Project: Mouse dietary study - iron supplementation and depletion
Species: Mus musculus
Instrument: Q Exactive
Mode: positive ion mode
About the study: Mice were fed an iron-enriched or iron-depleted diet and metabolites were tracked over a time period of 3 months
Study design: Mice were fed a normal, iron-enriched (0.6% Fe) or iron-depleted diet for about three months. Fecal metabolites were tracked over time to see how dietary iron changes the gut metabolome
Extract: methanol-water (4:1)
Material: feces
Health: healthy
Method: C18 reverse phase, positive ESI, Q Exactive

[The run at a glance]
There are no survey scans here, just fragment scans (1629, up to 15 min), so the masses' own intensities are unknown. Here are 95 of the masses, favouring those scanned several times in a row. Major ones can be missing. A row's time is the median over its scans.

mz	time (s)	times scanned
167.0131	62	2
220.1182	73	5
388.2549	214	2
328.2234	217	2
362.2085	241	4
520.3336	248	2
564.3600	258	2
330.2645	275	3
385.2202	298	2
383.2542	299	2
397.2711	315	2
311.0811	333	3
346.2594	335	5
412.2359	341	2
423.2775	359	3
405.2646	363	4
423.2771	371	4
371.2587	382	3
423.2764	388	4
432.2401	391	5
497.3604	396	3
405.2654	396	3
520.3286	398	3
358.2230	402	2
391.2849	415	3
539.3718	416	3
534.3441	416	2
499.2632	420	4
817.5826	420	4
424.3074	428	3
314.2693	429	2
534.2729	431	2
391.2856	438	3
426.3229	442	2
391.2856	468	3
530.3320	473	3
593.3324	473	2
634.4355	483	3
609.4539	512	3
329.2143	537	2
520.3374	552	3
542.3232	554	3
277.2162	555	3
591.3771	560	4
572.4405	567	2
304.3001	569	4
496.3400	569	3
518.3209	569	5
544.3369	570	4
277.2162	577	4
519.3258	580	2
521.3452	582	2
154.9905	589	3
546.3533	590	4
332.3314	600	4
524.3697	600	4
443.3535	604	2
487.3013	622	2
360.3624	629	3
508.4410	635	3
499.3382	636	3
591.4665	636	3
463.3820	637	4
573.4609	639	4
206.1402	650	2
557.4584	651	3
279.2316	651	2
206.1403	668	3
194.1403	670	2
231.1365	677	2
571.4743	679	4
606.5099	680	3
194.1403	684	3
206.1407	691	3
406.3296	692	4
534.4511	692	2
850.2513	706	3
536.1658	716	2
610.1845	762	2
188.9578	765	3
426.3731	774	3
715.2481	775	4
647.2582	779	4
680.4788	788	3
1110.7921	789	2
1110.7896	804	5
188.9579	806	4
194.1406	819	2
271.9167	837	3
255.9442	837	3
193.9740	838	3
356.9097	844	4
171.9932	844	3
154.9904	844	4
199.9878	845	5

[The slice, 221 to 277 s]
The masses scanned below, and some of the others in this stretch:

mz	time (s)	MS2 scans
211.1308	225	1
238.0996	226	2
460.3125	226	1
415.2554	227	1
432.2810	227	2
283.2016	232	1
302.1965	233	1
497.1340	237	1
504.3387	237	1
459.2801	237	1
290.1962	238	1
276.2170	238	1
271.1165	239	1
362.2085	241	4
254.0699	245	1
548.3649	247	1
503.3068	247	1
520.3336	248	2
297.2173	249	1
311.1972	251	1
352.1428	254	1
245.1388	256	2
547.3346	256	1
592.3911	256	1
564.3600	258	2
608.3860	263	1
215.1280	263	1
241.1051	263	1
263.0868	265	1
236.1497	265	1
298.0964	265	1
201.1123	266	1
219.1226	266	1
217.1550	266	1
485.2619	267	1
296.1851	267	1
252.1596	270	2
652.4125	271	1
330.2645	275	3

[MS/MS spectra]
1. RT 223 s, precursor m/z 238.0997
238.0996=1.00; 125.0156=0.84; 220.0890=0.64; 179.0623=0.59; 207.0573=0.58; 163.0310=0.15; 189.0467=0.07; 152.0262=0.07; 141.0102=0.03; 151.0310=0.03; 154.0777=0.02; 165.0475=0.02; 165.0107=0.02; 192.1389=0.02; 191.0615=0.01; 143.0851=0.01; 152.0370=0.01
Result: Ketamine, C13H16ClNO, [M+H]+, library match (level 2). SMILES CNC1(c2ccccc2Cl)CCCCC1=O. (Benzene and substituted derivatives).
Peak formulas, by exact mass:
238.0996 C13H17ClNO+ precursor
220.0890 C13H15ClN+ (H2O lost)
207.0573 C12H12ClO+ (CH5N lost)
189.0467 C12H10Cl+
179.0623 C11H12Cl+ (C2H5NO lost)
165.0475 C10H10Cl+ (C3H7NO lost)
165.0107 C9H6ClO+ (C4H11N lost)
163.0310 C10H8Cl+ (C3H9NO lost)
152.0262 C8H7ClN+ (C5H10O lost)
151.0310 C9H8Cl+ (C4H9NO lost)
141.0102 C7H6ClO+ (C6H11N lost)
125.0156 C7H6Cl+ chlorobenzyl

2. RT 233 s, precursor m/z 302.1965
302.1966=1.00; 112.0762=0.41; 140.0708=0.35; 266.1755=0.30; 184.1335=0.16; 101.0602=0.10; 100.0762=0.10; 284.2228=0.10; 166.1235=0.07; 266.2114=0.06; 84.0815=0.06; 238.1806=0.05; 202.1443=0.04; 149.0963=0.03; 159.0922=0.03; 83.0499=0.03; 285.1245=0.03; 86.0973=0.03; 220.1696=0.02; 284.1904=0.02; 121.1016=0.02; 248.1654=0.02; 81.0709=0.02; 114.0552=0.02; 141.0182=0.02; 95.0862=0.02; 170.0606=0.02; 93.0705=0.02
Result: Likely formula C15H27NO5 ([M+H]+, ion C15H28NO5+). Confidence 0.90.
Peak formulas, by exact mass:
302.1966 C15H28NO5+ precursor
266.1755 C15H24NO3+ (2 H2O lost)
248.1654 C15H22NO2+ (3 H2O lost)
238.1806 C14H24NO2+ (CH2O2 + H2O lost)
220.1696 C14H22NO+
202.1443 C10H20NO3+
184.1335 C10H18NO2+
166.1235 C10H16NO+
149.0963 C10H13O+
141.0182 C6H5O4+
140.0708 C7H10NO2+
121.1016 C9H13+
114.0552 C5H8NO2+
112.0762 C6H10NO+
101.0602 C5H9O2+
100.0762 C5H10NO+
95.0862 C7H11+
86.0973 C5H12N+
84.0815 C5H10N+
83.0499 C5H7O+
81.0709 C6H9+

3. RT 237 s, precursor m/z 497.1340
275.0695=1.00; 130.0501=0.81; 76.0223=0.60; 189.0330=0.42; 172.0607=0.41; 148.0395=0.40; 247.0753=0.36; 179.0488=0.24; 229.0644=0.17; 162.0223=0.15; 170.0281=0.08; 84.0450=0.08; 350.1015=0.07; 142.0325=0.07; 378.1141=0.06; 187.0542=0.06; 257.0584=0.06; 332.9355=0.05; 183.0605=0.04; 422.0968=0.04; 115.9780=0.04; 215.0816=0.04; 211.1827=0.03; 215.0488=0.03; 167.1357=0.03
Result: Likely formula C20H24N4O9S ([M+H]+, ion C20H25N4O9S+). Confidence 0.80. Class: Carboxylic acids and derivatives.
Peak formulas, by exact mass:
378.1141 C17H20N3O5S+
350.1015 C12H20N3O7S+
275.0695 C10H15N2O5S+
229.0644 C9H13N2O3S+
189.0330 C6H9N2O3S+
172.0607 C7H10NO4+
170.0281 C7H8NO2S+
162.0223 C5H8NO3S+
148.0395 C8H6NO2+
142.0325 C6H8NOS+
130.0501 C5H8NO3+
84.0450 C4H6NO+
76.0223 C2H6NS+

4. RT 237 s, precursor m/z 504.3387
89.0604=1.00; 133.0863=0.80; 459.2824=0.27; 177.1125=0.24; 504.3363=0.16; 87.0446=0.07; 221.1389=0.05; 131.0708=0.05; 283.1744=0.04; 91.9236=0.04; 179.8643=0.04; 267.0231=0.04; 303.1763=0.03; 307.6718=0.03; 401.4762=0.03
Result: Tentatively CCOCCOCCOCCOCCOCCOCCOCCOCCOCCOCCO (C22H46O11, [M+NH4]+). Confidence 0.64. Class: Organooxygen compounds.
Structure candidates for C22H46O11 [M+NH4]+, most likely first:
0.64 CCOCCOCCOCCOCCOCCOCCOCCOCCOCCOCCO
0.03 OCCOCCOCCOCCOCCCCOCCOCCOCCOCCOCCO
0.33 something else
Peak formulas, by exact mass:
504.3363 C22H50NO11+ precursor
459.2824 C20H43O11+ (C2H7N lost)
221.1389 C10H21O5+
177.1125 C8H17O4+
133.0863 C6H13O3+
131.0708 C6H11O3+
89.0604 C4H9O2+
87.0446 C4H7O2+

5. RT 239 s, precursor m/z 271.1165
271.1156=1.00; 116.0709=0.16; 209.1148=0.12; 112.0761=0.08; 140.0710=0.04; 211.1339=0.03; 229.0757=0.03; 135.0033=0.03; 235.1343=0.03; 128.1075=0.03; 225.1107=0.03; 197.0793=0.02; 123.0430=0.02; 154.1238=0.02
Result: Losses from the precursor: CH2O2 to 225.1107. Small ions: 140.0710 C7H10NO2+, 128.1075 C7H14NO+, 116.0709 C5H10NO2+, 112.0761 C6H10NO+.

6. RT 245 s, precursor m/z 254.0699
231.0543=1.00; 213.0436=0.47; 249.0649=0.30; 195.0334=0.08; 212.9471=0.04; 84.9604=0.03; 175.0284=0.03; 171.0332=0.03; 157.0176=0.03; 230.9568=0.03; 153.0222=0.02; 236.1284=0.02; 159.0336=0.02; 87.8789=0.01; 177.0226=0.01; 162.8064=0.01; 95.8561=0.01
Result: Likely metal adduct ion. Confidence 0.73.

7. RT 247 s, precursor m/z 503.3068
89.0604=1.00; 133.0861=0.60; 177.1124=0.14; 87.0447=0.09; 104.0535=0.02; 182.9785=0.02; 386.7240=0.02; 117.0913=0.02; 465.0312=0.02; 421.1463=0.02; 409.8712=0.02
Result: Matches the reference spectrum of undecaethylene glycol. Formula C22H46O12, ion [M+H]+, structure C(COCCOCCOCCOCCOCCOCCOCCO)OCCOCCOCCO. Compound class: Organooxygen compounds.
Peak formulas, by exact mass:
177.1124 C8H17O4+
133.0861 C6H13O3+
117.0913 C6H13O2+
89.0604 C4H9O2+
87.0447 C4H7O2+

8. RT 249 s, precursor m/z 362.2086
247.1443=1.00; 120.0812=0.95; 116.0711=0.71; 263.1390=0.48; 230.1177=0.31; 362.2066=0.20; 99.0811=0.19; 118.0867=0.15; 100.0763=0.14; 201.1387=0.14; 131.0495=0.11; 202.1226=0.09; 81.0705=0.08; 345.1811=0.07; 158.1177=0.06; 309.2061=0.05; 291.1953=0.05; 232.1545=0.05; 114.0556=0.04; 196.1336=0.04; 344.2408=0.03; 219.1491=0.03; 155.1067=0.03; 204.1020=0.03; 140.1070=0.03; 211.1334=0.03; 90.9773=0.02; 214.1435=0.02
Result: [M+H]+ of C19H27N3O4; a weak lead is Val-Phe-Pro, CC(C)C(N)C(=O)NC(Cc1ccccc1)C(=O)N1CCCC1C(=O)O or something close to it. Confidence 0.52. Class: Carboxylic acids and derivatives.
Peak formulas, by exact mass:
362.2066 C19H28N3O4+ precursor
345.1811 C19H25N2O4+ (NH3 lost)
263.1390 C14H19N2O3+ (C5H9NO lost)
247.1443 C14H19N2O2+
232.1545 C11H22NO4+
230.1177 C14H16NO2+
202.1226 C13H16NO+
201.1387 C13H17N2+
158.1177 C8H16NO2+
131.0495 C9H7O+
120.0812 C8H10N+
118.0867 C5H12NO2+
116.0711 C5H10NO2+
114.0556 C5H8NO2+
100.0763 C5H10NO+
99.0811 C6H11O+
81.0705 C6H9+

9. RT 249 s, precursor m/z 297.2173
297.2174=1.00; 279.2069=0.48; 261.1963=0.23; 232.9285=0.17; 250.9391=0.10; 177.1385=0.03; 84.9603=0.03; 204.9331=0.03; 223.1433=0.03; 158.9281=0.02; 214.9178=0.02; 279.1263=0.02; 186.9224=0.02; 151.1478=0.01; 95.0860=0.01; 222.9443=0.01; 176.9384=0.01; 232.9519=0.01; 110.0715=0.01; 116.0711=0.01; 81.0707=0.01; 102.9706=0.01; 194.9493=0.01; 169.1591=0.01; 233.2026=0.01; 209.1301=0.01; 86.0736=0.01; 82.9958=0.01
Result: Likely formula C16H28N2O3 ([M+H]+, ion C16H29N2O3+). Confidence 0.82.
Peak formulas, by exact mass:
297.2174 C16H29N2O3+ precursor
279.2069 C16H27N2O2+ (H2O lost)
261.1963 C16H25N2O+ (2 H2O lost)
177.1385 C11H17N2+

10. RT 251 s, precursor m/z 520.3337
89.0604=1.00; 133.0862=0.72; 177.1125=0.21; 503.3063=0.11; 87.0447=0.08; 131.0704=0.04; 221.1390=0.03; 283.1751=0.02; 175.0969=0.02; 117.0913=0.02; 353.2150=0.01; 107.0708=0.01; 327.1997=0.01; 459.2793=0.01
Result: Elutes with scan 7, and together they fit one molecule, C22H46O12, as [M+H]+ there and [M+NH4]+ here. [M+NH4]+ of undecaethylene glycol (C22H46O12); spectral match. C(COCCOCCOCCOCCO)OCCOCCOCCOCCOCCOCCO Regioisomers cannot be ruled out by MS2. Belongs to Organooxygen compounds.
Peak formulas, by exact mass:
503.3063 C22H47O12+ (NH3 lost)
221.1390 C10H21O5+
177.1125 C8H17O4+
175.0969 C8H15O4+
133.0862 C6H13O3+
131.0704 C6H11O3+
89.0604 C4H9O2+
87.0447 C4H7O2+

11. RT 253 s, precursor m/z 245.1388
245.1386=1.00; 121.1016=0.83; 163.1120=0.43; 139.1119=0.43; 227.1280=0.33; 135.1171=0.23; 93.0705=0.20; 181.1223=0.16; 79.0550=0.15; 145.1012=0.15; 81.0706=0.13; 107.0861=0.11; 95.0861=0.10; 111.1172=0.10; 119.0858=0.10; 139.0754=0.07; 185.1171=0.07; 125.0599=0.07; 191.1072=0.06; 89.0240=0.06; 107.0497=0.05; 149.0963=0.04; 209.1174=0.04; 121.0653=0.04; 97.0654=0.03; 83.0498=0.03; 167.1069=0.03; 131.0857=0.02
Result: Likely formula C12H20O5 ([M+H]+, ion C12H21O5+). Confidence 0.94.
Structure candidates for C12H20O5 [M+H]+, most likely first:
0.09 Pandangolide 1a, CC1CCCCCC(O)C(=O)C(O)CC(=O)O1
0.05 6-[5-(carboxymethyl)oxolan-2-yl]hexanoic acid, O=C(O)CCCCCC1CCC(CC(=O)O)O1
0.03 O=C(O)CCCCCCCC1OC(=O)CC1O
0.83 something else
Peak formulas, by exact mass:
245.1386 C12H21O5+ precursor
227.1280 C12H19O4+ (H2O lost)
209.1174 C12H17O3+ (2 H2O lost)
191.1072 C12H15O2+ (3 H2O lost)
185.1171 C10H17O3+ (C2H4O2 lost)
181.1223 C11H17O2+ (CH2O2 + H2O lost)
163.1120 C11H15O+
149.0963 C10H13O+
145.1012 C11H13+
139.1119 C9H15O+
139.0754 C8H11O2+
135.1171 C10H15+
125.0599 C7H9O2+
121.1016 C9H13+
121.0653 C8H9O+
119.0858 C9H11+
111.1172 C8H15+
107.0861 C8H11+
107.0497 C7H7O+
97.0654 C6H9O+
95.0861 C7H11+
93.0705 C7H9+
89.0240 C3H5O3+
81.0706 C6H9+
79.0550 C6H7+

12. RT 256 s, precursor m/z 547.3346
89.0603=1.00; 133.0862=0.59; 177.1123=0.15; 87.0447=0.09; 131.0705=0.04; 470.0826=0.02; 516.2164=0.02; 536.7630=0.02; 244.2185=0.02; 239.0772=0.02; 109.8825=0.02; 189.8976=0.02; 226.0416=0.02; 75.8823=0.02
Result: Likely dodecaethylene glycol, OCCOCCOCCOCCOCCOCCOCCOCCOCCOCCOCCOCCO (C24H50O13, [M+H]+). Confidence 0.84. Class: Organooxygen compounds.
Structure candidates for C24H50O13 [M+H]+, most likely first:
0.84 dodecaethylene glycol, OCCOCCOCCOCCOCCOCCOCCOCCOCCOCCOCCOCCO
0.16 something else
Peak formulas, by exact mass:
177.1123 C8H17O4+
133.0862 C6H13O3+
89.0603 C4H9O2+
87.0447 C4H7O2+

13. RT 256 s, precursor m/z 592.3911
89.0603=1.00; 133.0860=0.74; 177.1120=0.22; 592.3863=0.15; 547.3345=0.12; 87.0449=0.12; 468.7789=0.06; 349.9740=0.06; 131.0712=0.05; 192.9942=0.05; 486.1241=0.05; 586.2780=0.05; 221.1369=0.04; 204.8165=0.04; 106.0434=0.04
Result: Likely formula C26H54O13 ([M+NH4]+, ion C26H58NO13+). Confidence 0.76. Class: Organooxygen compounds.
Structure candidates for C26H54O13 [M+NH4]+, most likely first:
0.43 CCOCCOCCOCCOCCOCCOCCOCCOCCOCCOCCOCCOCCO
0.05 OCCOCCOCCOCCOCCOCCCCOCCOCCOCCOCCOCCOCCO
0.52 something else
Peak formulas, by exact mass:
592.3863 C26H58NO13+ precursor
547.3345 C24H51O13+ (C2H7N lost)
177.1120 C8H17O4+
133.0860 C6H13O3+
131.0712 C6H11O3+
89.0603 C4H9O2+
87.0449 C4H7O2+

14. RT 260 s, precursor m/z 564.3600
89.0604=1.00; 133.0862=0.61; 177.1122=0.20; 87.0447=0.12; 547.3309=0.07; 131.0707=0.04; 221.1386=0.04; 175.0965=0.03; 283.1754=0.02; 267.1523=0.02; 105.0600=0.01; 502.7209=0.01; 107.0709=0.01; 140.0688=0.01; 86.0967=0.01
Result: Comes out with scan 12, and together they fit one molecule, C24H50O13, as [M+H]+ there and [M+NH4]+ here. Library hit: dodecaethylene glycol; C24H50O13; [M+NH4]+; OCCOCCOCCOCCOCCOCCOCCOCCOCCOCCOCCOCCO. No standard was run, so an isomer is possible. Class: Organic oxygen compounds / Organooxygen compounds.
Peak formulas, by exact mass:
221.1386 C10H21O5+
177.1122 C8H17O4+
175.0965 C8H15O4+
133.0862 C6H13O3+
131.0707 C6H11O3+
89.0604 C4H9O2+
87.0447 C4H7O2+

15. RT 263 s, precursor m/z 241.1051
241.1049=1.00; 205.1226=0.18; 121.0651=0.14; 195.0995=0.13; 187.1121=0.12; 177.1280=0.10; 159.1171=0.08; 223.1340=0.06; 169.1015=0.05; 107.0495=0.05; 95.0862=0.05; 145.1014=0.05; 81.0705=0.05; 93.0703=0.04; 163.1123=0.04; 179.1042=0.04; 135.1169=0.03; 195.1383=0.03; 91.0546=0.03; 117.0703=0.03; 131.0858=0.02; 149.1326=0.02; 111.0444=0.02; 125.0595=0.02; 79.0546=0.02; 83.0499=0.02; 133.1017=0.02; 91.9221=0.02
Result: The ion is C10H18NaO5+. Another ion of the same compound would help confirm this.

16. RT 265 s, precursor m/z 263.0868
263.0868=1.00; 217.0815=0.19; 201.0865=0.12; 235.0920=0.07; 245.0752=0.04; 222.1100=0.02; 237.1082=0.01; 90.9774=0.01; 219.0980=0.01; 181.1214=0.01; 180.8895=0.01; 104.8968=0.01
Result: Losses from the precursor: CO to 235.0920, CH2O2 to 217.0815. Formula candidates: C11H20O3PS+ 0.14.

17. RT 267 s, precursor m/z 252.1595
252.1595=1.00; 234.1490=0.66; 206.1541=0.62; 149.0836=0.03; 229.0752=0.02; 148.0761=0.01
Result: Likely formula C14H21NO3 ([M+H]+, ion C14H22NO3+). Confidence 0.93.
Structure candidates for C14H21NO3 [M+H]+, most likely first:
0.10 CC(C)CC(NCCc1ccc(O)cc1)C(=O)O
0.06 8-(5-hydroxy-6-methyl-2-pyridinyl)octanoic acid, Cc1nc(CCCCCCCC(=O)O)ccc1O
0.05 2-[(2-hydroxy-2-phenylethyl)amino]-4-methylpentanoic acid, CC(C)CC(NCC(O)c1ccccc1)C(=O)O
0.79 something else
Peak formulas, by exact mass:
252.1595 C14H22NO3+ precursor
234.1490 C14H20NO2+ (H2O lost)
206.1541 C13H20NO+ (CH2O2 lost)

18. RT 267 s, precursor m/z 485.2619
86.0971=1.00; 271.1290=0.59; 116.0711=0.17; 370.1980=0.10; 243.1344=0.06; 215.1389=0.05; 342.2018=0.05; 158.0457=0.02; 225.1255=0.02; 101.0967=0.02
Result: Small ions: 116.0711 C5H10NO2+, 86.0971 C5H12N+. Often a marker: 86.0971 (leucine or isoleucine immonium); isomers are possible. Formula candidates: C22H37N4O8+ 0.10.

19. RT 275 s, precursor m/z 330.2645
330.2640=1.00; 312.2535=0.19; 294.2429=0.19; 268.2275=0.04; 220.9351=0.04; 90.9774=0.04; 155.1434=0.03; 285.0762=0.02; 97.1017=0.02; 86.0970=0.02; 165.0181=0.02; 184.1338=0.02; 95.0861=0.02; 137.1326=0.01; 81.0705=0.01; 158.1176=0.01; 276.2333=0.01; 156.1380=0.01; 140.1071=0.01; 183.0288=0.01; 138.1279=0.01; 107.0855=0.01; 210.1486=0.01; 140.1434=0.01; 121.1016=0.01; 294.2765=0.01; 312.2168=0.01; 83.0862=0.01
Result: Likely formula C18H35NO4 ([M+H]+, ion C18H36NO4+). Confidence 0.82.
Peak formulas, by exact mass:
330.2640 C18H36NO4+ precursor
312.2535 C18H34NO3+ (H2O lost)
294.2429 C18H32NO2+ (2 H2O lost)
276.2333 C18H30NO+ (3 H2O lost)
268.2275 C16H30NO2+ (C2H6O2 lost)
184.1338 C10H18NO2+
158.1176 C8H16NO2+
156.1380 C9H18NO+
155.1434 C10H19O+
140.1071 C8H14NO+
138.1279 C9H16N+
137.1326 C10H17+
107.0855 C8H11+
97.1017 C7H13+
95.0861 C7H11+
86.0970 C5H12N+
81.0705 C6H9+

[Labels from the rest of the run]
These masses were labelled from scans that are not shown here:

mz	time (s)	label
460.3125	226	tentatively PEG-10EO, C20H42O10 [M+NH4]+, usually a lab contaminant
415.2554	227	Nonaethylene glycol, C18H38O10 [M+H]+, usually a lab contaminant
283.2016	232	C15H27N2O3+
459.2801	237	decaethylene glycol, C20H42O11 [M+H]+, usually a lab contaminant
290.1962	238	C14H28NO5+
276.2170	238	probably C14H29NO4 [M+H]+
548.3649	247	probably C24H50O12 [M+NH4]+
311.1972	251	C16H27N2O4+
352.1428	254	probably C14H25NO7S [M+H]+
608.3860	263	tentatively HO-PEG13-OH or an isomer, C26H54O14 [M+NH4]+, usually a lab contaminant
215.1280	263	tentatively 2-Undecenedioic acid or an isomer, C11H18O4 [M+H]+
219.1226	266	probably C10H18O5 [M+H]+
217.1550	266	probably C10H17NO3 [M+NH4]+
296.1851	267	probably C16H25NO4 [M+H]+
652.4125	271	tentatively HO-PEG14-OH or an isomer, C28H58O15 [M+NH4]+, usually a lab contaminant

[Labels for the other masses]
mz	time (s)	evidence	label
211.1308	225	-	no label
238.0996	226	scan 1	putatively Ketamine, C13H16ClNO [M+H]+
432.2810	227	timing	probably [M+NH4]+ of the molecule that gives 415.2554 (Nonaethylene glycol), usually a lab contaminant
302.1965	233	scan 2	probably C15H27NO5 [M+H]+
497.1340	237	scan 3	probably C20H24N4O9S [M+H]+
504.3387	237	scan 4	tentatively CCOCCOCCOCCOCCOCCOCCOCCOCCOCCOCCO, C22H46O11 [M+NH4]+, usually a lab contaminant
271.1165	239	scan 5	no label
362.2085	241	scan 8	tentatively Val-Phe-Pro or an isomer, C19H27N3O4 [M+H]+
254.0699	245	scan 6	probably a metal adduct ion
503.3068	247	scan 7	putatively undecaethylene glycol, C22H46O12 [M+H]+, usually a lab contaminant
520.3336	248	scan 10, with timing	probably [M+NH4]+ of the molecule that gives 503.3068 (putatively undecaethylene glycol), usually a lab contaminant
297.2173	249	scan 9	probably C16H28N2O3 [M+H]+
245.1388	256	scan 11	probably C12H20O5 [M+H]+
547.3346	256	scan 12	likely dodecaethylene glycol, C24H50O13 [M+H]+, usually a lab contaminant
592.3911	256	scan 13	probably C26H54O13 [M+NH4]+
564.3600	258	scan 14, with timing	probably [M+NH4]+ of the molecule that gives 547.3346 (likely dodecaethylene glycol), usually a lab contaminant
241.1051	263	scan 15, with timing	probably [M+Na]+ of the molecule that gives 219.1226 (C10H18O5)
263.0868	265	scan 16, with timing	probably [M+2Na-H]+ of the molecule that gives 219.1226 (C10H18O5)
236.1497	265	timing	probably [M+NH4]+ of the molecule that gives 219.1226 (C10H18O5)
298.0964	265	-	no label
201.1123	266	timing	probably [M+H-H2O]+ of the molecule that gives 219.1226 (C10H18O5)
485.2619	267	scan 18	no label
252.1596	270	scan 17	probably C14H21NO3 [M+H]+
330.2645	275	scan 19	probably C18H35NO4 [M+H]+

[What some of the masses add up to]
- At 227 s, 2 masses probably come from one molecule, Nonaethylene glycol (C18H38O10), usually a lab contaminant: 415.2554 [M+H]+ and 432.2810 [M+NH4]+.
- At 247 s, 2 masses probably come from one molecule, putatively undecaethylene glycol (C22H46O12), usually a lab contaminant: 503.3068 [M+H]+ and 520.3336 [M+NH4]+.
- At 256 s, 2 masses probably come from one molecule, likely dodecaethylene glycol (C24H50O13), usually a lab contaminant: 547.3346 [M+H]+ and 564.3600 [M+NH4]+.
- At 266 s, 5 masses probably come from one molecule, C10H18O5: 219.1226 [M+H]+, 241.1051 [M+Na]+, 236.1497 [M+NH4]+, 201.1123 [M+H-H2O]+ and 263.0868 [M+2Na-H]+.